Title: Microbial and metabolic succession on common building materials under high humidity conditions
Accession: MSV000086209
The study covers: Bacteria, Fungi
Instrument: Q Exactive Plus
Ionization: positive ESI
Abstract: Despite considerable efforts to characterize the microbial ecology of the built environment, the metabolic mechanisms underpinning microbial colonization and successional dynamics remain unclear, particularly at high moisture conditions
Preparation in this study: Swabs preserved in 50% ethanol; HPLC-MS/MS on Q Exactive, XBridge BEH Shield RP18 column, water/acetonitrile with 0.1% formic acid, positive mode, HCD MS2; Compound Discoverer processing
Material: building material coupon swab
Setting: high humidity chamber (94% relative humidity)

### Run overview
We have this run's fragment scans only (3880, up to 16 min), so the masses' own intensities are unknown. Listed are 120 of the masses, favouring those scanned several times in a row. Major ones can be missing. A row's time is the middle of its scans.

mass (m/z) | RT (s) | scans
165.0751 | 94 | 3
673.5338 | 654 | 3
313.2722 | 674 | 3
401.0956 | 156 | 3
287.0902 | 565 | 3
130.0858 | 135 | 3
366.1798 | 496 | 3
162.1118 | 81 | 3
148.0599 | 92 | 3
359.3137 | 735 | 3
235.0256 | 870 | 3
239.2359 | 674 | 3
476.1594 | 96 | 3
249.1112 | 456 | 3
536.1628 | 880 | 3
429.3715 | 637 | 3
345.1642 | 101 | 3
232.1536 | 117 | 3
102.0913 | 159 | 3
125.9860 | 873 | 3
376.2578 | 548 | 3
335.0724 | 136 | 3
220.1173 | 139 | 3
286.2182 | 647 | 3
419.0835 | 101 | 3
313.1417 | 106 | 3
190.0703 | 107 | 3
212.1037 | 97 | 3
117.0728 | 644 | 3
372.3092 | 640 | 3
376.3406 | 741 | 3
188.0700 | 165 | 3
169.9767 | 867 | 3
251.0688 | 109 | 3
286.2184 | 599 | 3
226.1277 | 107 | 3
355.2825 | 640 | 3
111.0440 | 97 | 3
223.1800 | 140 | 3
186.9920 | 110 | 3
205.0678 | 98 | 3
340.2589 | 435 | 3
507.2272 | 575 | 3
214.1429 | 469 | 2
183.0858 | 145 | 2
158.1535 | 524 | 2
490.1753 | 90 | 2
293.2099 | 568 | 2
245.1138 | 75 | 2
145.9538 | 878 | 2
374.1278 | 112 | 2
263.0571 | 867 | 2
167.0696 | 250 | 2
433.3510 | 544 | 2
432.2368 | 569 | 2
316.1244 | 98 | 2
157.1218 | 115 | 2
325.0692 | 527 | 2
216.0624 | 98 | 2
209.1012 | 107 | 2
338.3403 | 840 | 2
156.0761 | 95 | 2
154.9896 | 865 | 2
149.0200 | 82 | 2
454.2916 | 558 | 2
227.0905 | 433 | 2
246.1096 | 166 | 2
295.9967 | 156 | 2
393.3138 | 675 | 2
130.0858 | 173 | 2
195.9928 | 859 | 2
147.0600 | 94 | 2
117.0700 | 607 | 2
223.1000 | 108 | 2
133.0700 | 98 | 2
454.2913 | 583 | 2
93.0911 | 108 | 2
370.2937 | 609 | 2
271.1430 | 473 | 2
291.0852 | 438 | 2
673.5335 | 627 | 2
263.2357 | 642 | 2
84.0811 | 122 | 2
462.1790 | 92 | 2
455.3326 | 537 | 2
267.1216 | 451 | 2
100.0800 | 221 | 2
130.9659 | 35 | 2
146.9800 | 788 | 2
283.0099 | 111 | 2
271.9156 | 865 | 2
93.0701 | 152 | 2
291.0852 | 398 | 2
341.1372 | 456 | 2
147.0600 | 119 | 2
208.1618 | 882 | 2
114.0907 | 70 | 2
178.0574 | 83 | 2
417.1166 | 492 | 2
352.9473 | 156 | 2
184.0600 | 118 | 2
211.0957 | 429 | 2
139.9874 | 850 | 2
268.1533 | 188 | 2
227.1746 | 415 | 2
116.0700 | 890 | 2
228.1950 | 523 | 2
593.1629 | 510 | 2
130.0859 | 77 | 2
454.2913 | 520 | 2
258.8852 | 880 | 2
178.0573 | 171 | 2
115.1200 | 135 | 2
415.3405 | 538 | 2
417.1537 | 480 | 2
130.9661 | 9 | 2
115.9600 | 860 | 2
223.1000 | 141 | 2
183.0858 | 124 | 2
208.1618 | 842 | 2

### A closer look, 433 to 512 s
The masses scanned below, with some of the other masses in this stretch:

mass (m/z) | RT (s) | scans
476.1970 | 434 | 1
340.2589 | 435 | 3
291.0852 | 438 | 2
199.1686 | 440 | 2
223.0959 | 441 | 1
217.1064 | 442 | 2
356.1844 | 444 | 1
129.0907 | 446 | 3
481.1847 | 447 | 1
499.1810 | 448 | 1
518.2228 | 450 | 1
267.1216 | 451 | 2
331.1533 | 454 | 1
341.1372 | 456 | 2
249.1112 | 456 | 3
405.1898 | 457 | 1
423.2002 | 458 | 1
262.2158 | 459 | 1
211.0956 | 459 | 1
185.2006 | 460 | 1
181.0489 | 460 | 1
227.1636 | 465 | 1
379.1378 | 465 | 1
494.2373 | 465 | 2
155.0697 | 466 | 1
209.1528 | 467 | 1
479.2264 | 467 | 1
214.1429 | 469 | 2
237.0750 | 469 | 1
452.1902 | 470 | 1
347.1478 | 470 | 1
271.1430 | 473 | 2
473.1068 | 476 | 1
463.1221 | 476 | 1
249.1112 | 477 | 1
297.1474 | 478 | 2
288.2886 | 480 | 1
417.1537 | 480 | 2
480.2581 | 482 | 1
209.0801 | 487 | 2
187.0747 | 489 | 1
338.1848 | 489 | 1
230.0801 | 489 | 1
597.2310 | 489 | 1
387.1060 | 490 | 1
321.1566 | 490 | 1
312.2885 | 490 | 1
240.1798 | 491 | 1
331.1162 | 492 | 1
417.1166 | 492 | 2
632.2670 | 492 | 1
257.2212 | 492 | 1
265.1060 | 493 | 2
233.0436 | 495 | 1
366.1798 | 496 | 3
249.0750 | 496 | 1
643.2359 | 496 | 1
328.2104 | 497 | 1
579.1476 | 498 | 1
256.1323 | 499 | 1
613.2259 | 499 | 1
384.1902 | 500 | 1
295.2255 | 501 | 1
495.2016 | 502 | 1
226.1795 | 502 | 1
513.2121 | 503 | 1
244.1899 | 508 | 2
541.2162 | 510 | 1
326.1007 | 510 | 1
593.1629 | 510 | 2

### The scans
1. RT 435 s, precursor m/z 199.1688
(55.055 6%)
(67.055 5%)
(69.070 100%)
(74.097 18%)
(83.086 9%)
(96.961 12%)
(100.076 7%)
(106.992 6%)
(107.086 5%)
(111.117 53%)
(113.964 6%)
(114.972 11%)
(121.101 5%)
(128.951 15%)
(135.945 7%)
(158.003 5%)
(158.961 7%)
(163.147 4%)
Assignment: Ion C12H23O2+, likely [M+H]+ of C12H22O2; structure open.
Fragment ions: 163.147 = C12H19+ (2 H2O lost); 121.101 = C9H13+; 111.117 = C8H15+ (C4H8O2 lost); 107.086 = C8H11+; 83.086 = C6H11+; 69.070 = C5H9+; 67.055 = C5H7+; 55.055 = C4H7+

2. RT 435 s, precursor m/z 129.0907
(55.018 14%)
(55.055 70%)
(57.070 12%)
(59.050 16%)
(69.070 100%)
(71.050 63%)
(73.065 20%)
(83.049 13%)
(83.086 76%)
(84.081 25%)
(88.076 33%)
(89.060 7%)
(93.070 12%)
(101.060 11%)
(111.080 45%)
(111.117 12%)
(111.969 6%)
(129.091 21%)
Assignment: Losses from the precursor: H2O to 111.080, CH2O2 to 83.086, C2H6O to 83.049, C2H4O2 to 69.070. Fragments with one fitting formula: 111.080 C7H11O+, 101.060 C5H9O2+, 89.060 C4H9O2+, 88.076 C4H10NO+, 84.081 C5H10N+, 83.086 C6H11+, 83.049 C5H7O+, 73.065 C4H9O+, 71.050 C4H7O+, 69.070 C5H9+, 59.050 C3H7O+, 57.070 C4H9+, 55.018 C3H3O+. Often a marker: 84.081 (lysine or pipecolate immonium); isomers are possible.

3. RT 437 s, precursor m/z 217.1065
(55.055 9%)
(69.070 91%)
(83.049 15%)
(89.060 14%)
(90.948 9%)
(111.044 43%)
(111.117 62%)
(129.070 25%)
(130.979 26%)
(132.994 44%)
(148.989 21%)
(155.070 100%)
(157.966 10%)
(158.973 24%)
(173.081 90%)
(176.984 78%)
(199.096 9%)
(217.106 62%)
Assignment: Ion C10H17O5+, likely [M+H]+ of C10H16O5; structure open.
Fragment ions: 217.106 = C10H17O5+ precursor; 199.096 = C10H15O4+ (H2O lost); 173.081 = C8H13O4+ (C2H4O lost); 155.070 = C8H11O3+ (C2H6O2 lost); 111.117 = C8H15+; 111.044 = C6H7O2+; 89.060 = C4H9O2+; 83.049 = C5H7O+; 69.070 = C5H9+; 55.055 = C4H7+

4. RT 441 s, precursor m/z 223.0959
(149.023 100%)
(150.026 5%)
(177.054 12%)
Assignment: [M+H]+ of C12H14O4, probably Diethyl phthalate, CCOC(=O)c1ccccc1C(=O)OCC. Likely class: Benzene and substituted derivatives. This scan alone may not settle the call.
Possible structures for C12H14O4 [M+H]+ (probability): Diethyl phthalate, CCOC(=O)c1ccccc1C(=O)OCC, p=89%; other, p=11%
Fragment ions: 177.054 = C10H9O3+ (C2H6O lost); 149.023 = C8H5O3+ (C4H10O lost)

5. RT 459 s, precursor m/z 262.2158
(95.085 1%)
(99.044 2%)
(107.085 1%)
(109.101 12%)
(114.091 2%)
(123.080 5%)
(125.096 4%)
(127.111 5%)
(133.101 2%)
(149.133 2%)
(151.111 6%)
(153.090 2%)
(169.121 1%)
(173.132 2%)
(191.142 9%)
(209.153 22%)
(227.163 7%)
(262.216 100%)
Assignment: The ion is C17H28NO+.
Fragment ions: 262.216 = C17H28NO+ precursor; 191.142 = C13H19O+ (C4H9N lost); 173.132 = C13H17+ (C4H11NO lost); 151.111 = C10H15O+; 149.133 = C11H17+; 133.101 = C10H13+; 127.111 = C8H15O+; 125.096 = C8H13O+; 123.080 = C8H11O+; 114.091 = C6H12NO+; 109.101 = C8H13+; 107.085 = C8H11+; 95.085 = C7H11+

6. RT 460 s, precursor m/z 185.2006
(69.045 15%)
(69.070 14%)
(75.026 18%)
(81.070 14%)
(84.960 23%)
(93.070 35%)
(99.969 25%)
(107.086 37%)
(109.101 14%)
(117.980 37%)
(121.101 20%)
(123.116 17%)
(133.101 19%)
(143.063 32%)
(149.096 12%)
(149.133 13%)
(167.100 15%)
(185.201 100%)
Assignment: Fragments with one fitting formula: 69.070 C5H9+.

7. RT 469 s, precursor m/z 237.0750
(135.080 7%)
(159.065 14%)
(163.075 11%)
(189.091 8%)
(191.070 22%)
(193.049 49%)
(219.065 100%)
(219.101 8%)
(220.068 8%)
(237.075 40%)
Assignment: [M+H]+ of C12H12O5; best candidate, uncertain: Radicinin, CC=Cc1cc2c(c(=O)o1)C(=O)C(O)C(C)O2. Likely class: Organooxygen compounds.
Possible structures for C12H12O5 [M+H]+ (probability): Radicinin, CC=Cc1cc2c(c(=O)o1)C(=O)C(O)C(C)O2, p=62%; other, p=38%
Fragment ions: 237.075 = C12H13O5+ precursor; 219.065 = C12H11O4+ (H2O lost); 193.049 = C10H9O4+ (C2H4O lost); 191.070 = C11H11O3+ (CH2O2 lost); 163.075 = C10H11O2+ (C2H2O3 lost); 135.080 = C9H11O+

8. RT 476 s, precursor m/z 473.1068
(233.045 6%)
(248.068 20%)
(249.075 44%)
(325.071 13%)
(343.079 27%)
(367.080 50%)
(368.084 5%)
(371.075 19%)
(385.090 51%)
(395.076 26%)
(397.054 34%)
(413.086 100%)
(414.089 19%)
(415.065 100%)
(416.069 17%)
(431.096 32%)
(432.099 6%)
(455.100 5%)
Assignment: Ion C23H21O11+, likely [M+H]+ of C23H20O11; structure open.
Fragment ions: 431.096 = C21H19O10+ (C2H2O lost); 415.065 = C20H15O10+ (C3H6O lost); 413.086 = C21H17O9+ (C2H4O2 lost); 397.054 = C20H13O9+ (C3H8O2 lost); 395.076 = C21H15O8+ (C2H6O3 lost); 385.090 = C20H17O8+ (C3H4O3 lost); 371.075 = C19H15O8+; 367.080 = C20H15O7+; 325.071 = C18H13O6+; 249.075 = C13H13O5+; 248.068 = C13H12O5+•; 233.045 = C12H9O5+

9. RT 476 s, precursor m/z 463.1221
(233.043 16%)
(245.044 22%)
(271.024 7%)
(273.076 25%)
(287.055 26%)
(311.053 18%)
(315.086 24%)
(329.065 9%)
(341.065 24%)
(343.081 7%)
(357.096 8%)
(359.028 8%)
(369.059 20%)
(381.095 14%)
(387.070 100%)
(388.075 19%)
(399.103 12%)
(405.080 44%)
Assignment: The ion is C22H23O11+.
Fragment ions: 405.080 = C19H17O10+ (C3H6O lost); 387.070 = C19H15O9+ (C3H8O2 lost); 381.095 = C21H17O7+; 369.059 = C19H13O8+; 357.096 = C19H17O7+; 343.081 = C18H15O7+; 341.065 = C18H13O7+; 329.065 = C17H13O7+; 315.086 = C17H15O6+; 287.055 = C15H11O6+; 273.076 = C15H13O5+; 245.044 = C13H9O5+; 233.043 = C12H9O5+

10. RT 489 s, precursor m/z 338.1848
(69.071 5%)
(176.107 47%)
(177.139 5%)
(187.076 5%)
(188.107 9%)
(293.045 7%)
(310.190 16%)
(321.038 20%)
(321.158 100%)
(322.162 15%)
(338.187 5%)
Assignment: Ion C20H24N3O2+, likely [M+H]+ of C20H23N3O2; structure open.
Fragment ions: 338.187 = C20H24N3O2+ precursor; 321.158 = C20H21N2O2+ (NH3 lost); 310.190 = C19H24N3O+ (CO lost); 188.107 = C12H14NO+; 187.076 = C12H11O2+; 177.139 = C11H17N2+; 176.107 = C11H14NO+; 69.071 = C5H9+

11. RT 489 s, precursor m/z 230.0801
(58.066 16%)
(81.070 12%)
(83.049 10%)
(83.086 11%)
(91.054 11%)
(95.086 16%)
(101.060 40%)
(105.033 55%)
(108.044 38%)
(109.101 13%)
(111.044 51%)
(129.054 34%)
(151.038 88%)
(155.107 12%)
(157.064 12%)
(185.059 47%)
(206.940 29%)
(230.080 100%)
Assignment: Best ion formula, uncertain: C13H12NO3+.
Fragment ions: 230.080 = C13H12NO3+ precursor; 185.059 = C12H9O2+ (CH3NO lost); 151.038 = C8H7O3+ (C5H5N lost); 111.044 = C6H7O2+; 108.044 = C6H6NO+; 105.033 = C7H5O+; 91.054 = C7H7+; 83.049 = C5H7O+

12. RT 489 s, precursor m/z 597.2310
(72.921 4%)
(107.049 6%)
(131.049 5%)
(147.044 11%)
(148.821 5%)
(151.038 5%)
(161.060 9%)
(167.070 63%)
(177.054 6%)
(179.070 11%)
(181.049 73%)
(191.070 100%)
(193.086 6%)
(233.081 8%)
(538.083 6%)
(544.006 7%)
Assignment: Level 3: related to the [M+H]+ ion of HDPP-syringaresinol, COc1cc(C(=O)C(CO)Oc2c(OC)cc(C3OCC4C(c5cc(OC)c(O)c(OC)c5)OCC34)cc2OC)cc(OC)c1O, with -CH2O2 (-46.0055 Da). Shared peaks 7, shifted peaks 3. Likely C32H36O11, observed as [M+H]+. The scaffold is a hypothesis.
Fragment ions: 233.081 = C13H13O4+; 193.086 = C11H13O3+; 191.070 = C11H11O3+; 181.049 = C9H9O4+; 179.070 = C10H11O3+; 167.070 = C9H11O3+; 161.060 = C10H9O2+; 151.038 = C8H7O3+; 131.049 = C9H7O+; 107.049 = C7H7O+

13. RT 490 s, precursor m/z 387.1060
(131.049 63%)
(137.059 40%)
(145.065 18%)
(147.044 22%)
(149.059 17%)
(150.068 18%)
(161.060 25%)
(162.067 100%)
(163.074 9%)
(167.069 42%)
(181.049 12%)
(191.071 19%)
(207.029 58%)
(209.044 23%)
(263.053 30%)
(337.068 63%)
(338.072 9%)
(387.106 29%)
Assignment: [M+H]+ of C20H18O8; a weak lead is Cleomiscosin B, COc1cc(C2Oc3c(c(OC)cc4ccc(=O)oc34)OC2CO)ccc1O or something close to it. Likely class: Coumarinolignans.
Possible structures for C20H18O8 [M+H]+ (probability): Cleomiscosin B, COc1cc(C2Oc3c(c(OC)cc4ccc(=O)oc34)OC2CO)ccc1O, p=36%; Cleomiscosin A, COc1cc(C2Oc3c(OC)cc4ccc(=O)oc4c3OC2CO)ccc1O, p=23%; COc1ccc(C2Oc3c(OC)cc4ccc(=O)oc4c3OC2CO)cc1O, p=6%; other, p=35%
Fragment ions: 387.106 = C20H19O8+ precursor; 209.044 = C10H9O5+; 207.029 = C10H7O5+; 191.071 = C11H11O3+; 181.049 = C9H9O4+; 167.069 = C9H11O3+; 162.067 = C10H10O2+•; 161.060 = C10H9O2+; 150.068 = C9H10O2+•; 149.059 = C9H9O2+; 147.044 = C9H7O2+; 145.065 = C10H9O+; 137.059 = C8H9O2+; 131.049 = C9H7O+

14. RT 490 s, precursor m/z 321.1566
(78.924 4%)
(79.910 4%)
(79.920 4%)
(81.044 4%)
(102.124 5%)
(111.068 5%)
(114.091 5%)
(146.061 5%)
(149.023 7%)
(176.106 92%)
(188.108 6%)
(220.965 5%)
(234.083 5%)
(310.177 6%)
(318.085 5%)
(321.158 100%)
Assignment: Best ion formula, uncertain: C18H22N2NaO2+.
Fragment ions: 321.158 = C18H22N2NaO2+ precursor; 176.106 = C11H14NO+; 146.061 = C9H8NO+; 114.091 = C6H12NO+; 81.044 = C4H5N2+

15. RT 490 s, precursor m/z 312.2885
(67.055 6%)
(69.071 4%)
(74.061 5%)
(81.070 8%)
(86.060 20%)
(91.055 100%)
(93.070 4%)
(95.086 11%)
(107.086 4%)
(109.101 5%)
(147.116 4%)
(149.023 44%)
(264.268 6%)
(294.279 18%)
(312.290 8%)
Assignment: The ion is C19H38NO2+. This scan alone may not settle the call.
Fragment ions: 312.290 = C19H38NO2+ precursor; 294.279 = C19H36NO+ (H2O lost); 264.268 = C18H34N+ (CH4O2 lost); 147.116 = C11H15+; 109.101 = C8H13+; 107.086 = C8H11+; 95.086 = C7H11+; 93.070 = C7H9+; 91.055 = C7H7+; 86.060 = C4H8NO+; 81.070 = C6H9+; 74.061 = C3H8NO+; 69.071 = C5H9+; 67.055 = C5H7+

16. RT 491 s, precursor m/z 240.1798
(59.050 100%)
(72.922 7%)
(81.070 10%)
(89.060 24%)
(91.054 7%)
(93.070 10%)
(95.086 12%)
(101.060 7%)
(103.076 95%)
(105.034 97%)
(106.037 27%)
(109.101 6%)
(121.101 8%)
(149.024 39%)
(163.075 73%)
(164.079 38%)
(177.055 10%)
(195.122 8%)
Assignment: [M+NH4]+ of C10H22O5, probably Tetraglyme, COCCOCCOCCOCCOC.

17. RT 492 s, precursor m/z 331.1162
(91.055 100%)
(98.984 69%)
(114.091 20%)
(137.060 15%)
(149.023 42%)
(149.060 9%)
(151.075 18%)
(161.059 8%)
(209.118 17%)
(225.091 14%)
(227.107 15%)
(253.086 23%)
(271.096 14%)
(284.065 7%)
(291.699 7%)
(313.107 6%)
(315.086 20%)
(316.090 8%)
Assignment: Ion C18H19O6+, likely [M+H]+ of C18H18O6; structure open.
Possible structures for C18H18O6 [M+H]+ (probability): 3,4-bis(4-hydroxy-3-methoxyphenyl)oxolan-2-one, COc1cc(C2COC(=O)C2c2ccc(O)c(OC)c2)ccc1O, p=11%; other, p=89%
Fragment ions: 315.086 = C17H15O6+ (CH4 lost); 313.107 = C18H17O5+ (H2O lost); 271.096 = C16H15O4+ (C2H4O2 lost); 253.086 = C16H13O3+ (C2H6O3 lost); 227.107 = C15H15O2+; 225.091 = C15H13O2+; 161.059 = C10H9O2+; 151.075 = C9H11O2+; 149.060 = C9H9O2+; 149.023 = C8H5O3+; 137.060 = C8H9O2+; 91.055 = C7H7+

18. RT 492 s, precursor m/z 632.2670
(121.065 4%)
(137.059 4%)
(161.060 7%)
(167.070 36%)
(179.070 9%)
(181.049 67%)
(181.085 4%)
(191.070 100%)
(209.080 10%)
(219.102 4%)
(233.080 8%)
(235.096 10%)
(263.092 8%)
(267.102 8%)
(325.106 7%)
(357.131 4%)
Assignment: [M+NH4]+ of C32H38O12; a weak lead is buddlenol C, COc1cc(C(O)C(CO)Oc2c(OC)cc(C3OCC4C(c5cc(OC)c(O)c(OC)c5)OCC34)cc2OC)ccc1O or something close to it. Likely class: Furanoid lignans.
Fragment ions: 357.131 = C20H21O6+; 325.106 = C19H17O5+; 267.102 = C17H15O3+; 263.092 = C14H15O5+; 235.096 = C13H15O4+; 233.080 = C13H13O4+; 219.102 = C13H15O3+; 209.080 = C11H13O4+; 191.070 = C11H11O3+; 181.085 = C10H13O3+; 181.049 = C9H9O4+; 179.070 = C10H11O3+; 167.070 = C9H11O3+; 161.060 = C10H9O2+; 137.059 = C8H9O2+; 121.065 = C8H9O+

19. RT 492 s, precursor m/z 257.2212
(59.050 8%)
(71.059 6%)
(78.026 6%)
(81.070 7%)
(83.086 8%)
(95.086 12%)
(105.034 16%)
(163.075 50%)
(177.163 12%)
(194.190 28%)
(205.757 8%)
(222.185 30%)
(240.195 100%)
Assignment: Ion C14H29N2O2+, likely [M+NH4]+ of C14H25NO2; structure open.
Fragment ions: 240.195 = C14H26NO2+ (NH3 lost); 222.185 = C14H24NO+ (H2O + NH3 lost); 194.190 = C13H24N+ (CH5NO2 lost); 177.163 = C13H21+; 105.034 = C7H5O+; 95.086 = C7H11+; 83.086 = C6H11+; 81.070 = C6H9+; 59.050 = C3H7O+

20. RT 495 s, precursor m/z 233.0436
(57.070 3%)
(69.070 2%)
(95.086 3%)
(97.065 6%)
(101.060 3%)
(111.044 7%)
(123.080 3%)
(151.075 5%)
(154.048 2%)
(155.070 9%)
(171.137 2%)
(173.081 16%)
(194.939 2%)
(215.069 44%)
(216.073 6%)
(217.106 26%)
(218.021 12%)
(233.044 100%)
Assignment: Ion C12H9O5+, likely [M+H]+ of C12H8O5; structure open.

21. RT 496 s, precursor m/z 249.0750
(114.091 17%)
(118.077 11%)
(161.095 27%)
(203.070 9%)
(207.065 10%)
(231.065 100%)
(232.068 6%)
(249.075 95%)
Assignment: Ion C13H13O5+, likely [M+H]+ of C13H12O5; structure open.
Fragment ions: 249.075 = C13H13O5+ precursor; 231.065 = C13H11O4+ (H2O lost); 207.065 = C11H11O4+ (C2H2O lost); 203.070 = C12H11O3+ (CH2O2 lost); 161.095 = C11H13O+ (C2O4 lost); 118.077 = C9H10+•

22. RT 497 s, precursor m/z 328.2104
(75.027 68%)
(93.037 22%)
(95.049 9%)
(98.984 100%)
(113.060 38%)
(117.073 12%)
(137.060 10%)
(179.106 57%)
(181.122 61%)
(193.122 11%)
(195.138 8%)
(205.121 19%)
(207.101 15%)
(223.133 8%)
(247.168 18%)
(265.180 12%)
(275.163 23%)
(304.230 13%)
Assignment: Best ion formula, uncertain: C17H30NO5+. The call may need more than this one scan. Much of the strong signal is not assigned to this ion.

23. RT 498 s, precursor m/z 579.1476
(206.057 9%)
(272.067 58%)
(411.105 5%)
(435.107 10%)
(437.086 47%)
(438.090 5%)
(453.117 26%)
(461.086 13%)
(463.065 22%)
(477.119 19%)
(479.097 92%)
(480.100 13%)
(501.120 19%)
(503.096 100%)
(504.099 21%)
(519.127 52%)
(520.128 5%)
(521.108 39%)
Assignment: The ion is C30H27O12+.
Fragment ions: 521.108 = C27H21O11+ (C3H6O lost); 519.127 = C28H23O10+ (C2H4O2 lost); 503.096 = C27H19O10+ (C3H8O2 lost); 479.097 = C25H19O10+; 477.119 = C26H21O9+; 463.065 = C24H15O10+; 461.086 = C25H17O9+; 453.117 = C24H21O9+; 437.086 = C23H17O9+; 435.107 = C24H19O8+; 272.067 = C15H12O5+•

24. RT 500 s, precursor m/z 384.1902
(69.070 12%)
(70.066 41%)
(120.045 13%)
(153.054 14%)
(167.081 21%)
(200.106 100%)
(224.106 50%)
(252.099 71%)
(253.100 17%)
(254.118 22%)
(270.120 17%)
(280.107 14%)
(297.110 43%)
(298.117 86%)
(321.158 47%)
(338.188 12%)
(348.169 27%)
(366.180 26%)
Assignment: Ion C21H26N3O4+, likely [M+H]+ of C21H25N3O4; structure open.
Fragment ions: 366.180 = C21H24N3O3+ (H2O lost); 348.169 = C21H22N3O2+ (2 H2O lost); 298.117 = C16H16N3O3+ (C5H10O lost); 297.110 = C16H15N3O3+•; 280.107 = C16H14N3O2+; 254.118 = C16H16NO2+; 253.100 = C20H13+; 224.106 = C15H14NO+; 200.106 = C13H14NO+; 167.081 = C8H11N2O2+; 153.054 = C8H9O3+; 120.045 = C7H6NO+; 70.066 = C4H8N+; 69.070 = C5H9+

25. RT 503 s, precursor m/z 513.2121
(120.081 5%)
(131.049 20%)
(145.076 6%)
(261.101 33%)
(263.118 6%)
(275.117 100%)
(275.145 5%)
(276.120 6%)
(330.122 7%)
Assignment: Ion C29H29N4O5+, likely [M+H]+ of C29H28N4O5; structure open. Likely class: Carboxylic acids and derivatives.
Fragment ions: 275.117 = C18H15N2O+; 263.118 = C17H15N2O+; 145.076 = C9H9N2+; 131.049 = C9H7O+; 120.081 = C8H10N+

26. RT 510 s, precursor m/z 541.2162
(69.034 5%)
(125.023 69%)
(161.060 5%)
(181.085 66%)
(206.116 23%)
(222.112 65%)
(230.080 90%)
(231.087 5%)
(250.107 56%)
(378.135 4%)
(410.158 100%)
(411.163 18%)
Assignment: The ion is C28H33N2O9+.
Fragment ions: 410.158 = C23H24NO6+; 378.135 = C22H20NO5+; 250.107 = C13H16NO4+; 231.087 = C10H15O6+; 230.080 = C13H12NO3+; 222.112 = C12H16NO3+; 181.085 = C10H13O3+; 161.060 = C10H9O2+; 125.023 = C6H5O3+; 69.034 = C4H5O+

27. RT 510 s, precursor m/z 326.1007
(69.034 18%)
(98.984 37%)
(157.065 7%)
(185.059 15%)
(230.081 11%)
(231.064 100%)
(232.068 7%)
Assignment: Best ion formula, uncertain: C18H16NO5+.
Possible structures (probability): Pestalamide A, CC(CC(=O)NC(=O)c1coc(Cc2ccccc2)cc1=O)C(=O)O as [M+H-H2O]+, p=12%; O=C1CCC(O)=C1NC(=O)c1coc(Cc2ccccc2)cc1=O as [M+H]+ (in silico), p=7%; other, p=81%
Fragment ions: 231.064 = C13H11O4+ (C5H5NO lost); 230.081 = C13H12NO3+ (C5H4O2 lost); 185.059 = C12H9O2+; 157.065 = C11H9O+; 69.034 = C4H5O+

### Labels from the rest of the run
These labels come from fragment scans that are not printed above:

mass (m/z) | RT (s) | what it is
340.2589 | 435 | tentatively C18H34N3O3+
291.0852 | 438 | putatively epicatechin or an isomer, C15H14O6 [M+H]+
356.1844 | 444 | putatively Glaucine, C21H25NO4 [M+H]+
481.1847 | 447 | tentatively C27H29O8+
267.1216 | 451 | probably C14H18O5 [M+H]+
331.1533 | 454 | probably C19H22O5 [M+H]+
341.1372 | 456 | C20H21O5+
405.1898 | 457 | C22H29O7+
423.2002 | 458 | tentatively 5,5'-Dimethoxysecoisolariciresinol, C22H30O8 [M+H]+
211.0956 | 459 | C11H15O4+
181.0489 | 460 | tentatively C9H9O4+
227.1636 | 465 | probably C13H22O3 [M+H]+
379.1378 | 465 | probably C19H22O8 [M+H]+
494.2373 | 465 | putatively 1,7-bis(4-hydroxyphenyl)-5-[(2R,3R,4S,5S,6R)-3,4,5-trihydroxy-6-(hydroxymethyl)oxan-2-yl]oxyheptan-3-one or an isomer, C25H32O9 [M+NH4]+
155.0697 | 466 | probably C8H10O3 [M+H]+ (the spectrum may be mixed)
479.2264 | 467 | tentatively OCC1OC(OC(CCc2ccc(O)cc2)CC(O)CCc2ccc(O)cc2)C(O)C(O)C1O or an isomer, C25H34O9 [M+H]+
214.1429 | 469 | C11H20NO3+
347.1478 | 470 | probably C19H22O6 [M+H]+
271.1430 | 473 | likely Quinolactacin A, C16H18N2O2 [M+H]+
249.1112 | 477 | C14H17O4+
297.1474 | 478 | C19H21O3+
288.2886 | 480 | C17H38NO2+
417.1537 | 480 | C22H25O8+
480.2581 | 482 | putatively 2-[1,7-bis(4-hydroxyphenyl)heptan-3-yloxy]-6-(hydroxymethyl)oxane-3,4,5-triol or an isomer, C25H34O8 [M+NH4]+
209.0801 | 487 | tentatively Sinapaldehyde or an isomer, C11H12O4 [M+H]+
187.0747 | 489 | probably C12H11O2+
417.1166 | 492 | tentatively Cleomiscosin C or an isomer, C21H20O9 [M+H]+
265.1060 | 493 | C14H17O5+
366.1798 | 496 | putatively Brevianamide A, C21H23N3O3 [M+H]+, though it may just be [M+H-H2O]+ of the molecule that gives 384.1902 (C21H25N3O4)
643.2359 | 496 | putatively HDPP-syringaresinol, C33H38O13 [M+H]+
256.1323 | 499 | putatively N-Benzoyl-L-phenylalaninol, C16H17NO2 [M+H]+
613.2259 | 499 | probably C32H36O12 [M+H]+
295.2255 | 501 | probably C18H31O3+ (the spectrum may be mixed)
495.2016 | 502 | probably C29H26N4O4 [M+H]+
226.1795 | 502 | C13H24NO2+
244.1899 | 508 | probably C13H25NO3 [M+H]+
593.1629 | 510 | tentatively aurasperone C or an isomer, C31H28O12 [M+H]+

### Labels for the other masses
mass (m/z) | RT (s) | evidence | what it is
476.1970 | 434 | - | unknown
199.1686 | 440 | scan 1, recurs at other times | probably C12H22O2 [M+H]+ (perhaps background, or a peak's tail)
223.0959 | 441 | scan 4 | likely Diethyl phthalate, C12H14O4 [M+H]+, usually a lab contaminant
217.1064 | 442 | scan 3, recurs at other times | probably C10H16O5 [M+H]+ (perhaps background, or a peak's tail)
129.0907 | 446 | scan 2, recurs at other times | unknown (perhaps background, or a peak's tail)
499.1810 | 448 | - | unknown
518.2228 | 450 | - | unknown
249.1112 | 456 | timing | probably [M+H-H2O]+ of the molecule that gives 267.1216 (C14H18O5)
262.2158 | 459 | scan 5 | C17H28NO+
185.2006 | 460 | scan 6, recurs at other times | unknown (perhaps background, or a peak's tail)
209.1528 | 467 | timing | probably [M+H-H2O]+ of the molecule that gives 227.1636 (C13H22O3)
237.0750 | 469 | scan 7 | tentatively Radicinin, C12H12O5 [M+H]+
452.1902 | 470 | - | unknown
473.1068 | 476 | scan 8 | probably C23H20O11 [M+H]+
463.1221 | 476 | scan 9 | C22H23O11+
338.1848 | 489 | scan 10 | probably C20H23N3O2 [M+H]+
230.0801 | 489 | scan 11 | tentatively C13H12NO3+
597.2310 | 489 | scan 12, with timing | probably [M+H-H2O]+ of the molecule that gives 632.2670 (tentatively buddlenol C or an isomer)
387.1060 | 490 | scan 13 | tentatively Cleomiscosin B or an isomer, C20H18O8 [M+H]+
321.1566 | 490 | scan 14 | tentatively C18H22N2NaO2+
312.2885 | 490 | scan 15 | probably C19H38NO2+
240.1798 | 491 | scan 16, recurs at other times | likely Tetraglyme, C10H22O5 [M+NH4]+, usually a lab contaminant (perhaps background, or a peak's tail)
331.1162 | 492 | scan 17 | probably C18H18O6 [M+H]+
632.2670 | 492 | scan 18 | tentatively buddlenol C or an isomer, C32H38O12 [M+NH4]+
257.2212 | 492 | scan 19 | probably C14H25NO2 [M+NH4]+
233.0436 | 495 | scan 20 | probably C12H8O5 [M+H]+
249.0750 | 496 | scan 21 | probably C13H12O5 [M+H]+
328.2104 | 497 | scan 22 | tentatively C17H30NO5+ (the spectrum may be mixed)
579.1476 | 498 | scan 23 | C30H27O12+
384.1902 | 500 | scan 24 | probably C21H25N3O4 [M+H]+
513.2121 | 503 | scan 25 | probably C29H28N4O5 [M+H]+
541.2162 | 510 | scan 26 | C28H33N2O9+
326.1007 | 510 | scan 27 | tentatively C18H16NO5+

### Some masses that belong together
- At 451 s, 2 masses probably come from one molecule, C14H18O5: 267.1216 [M+H]+ and 249.1112 [M+H-H2O]+.
- At 465 s, 2 masses probably come from one molecule, C13H22O3: 227.1636 [M+H]+ and 209.1528 [M+H-H2O]+.
- At 492 s, 2 masses probably come from one molecule, tentatively buddlenol C or an isomer (C32H38O12): 632.2670 [M+NH4]+ and 597.2310 [M+H-H2O]+.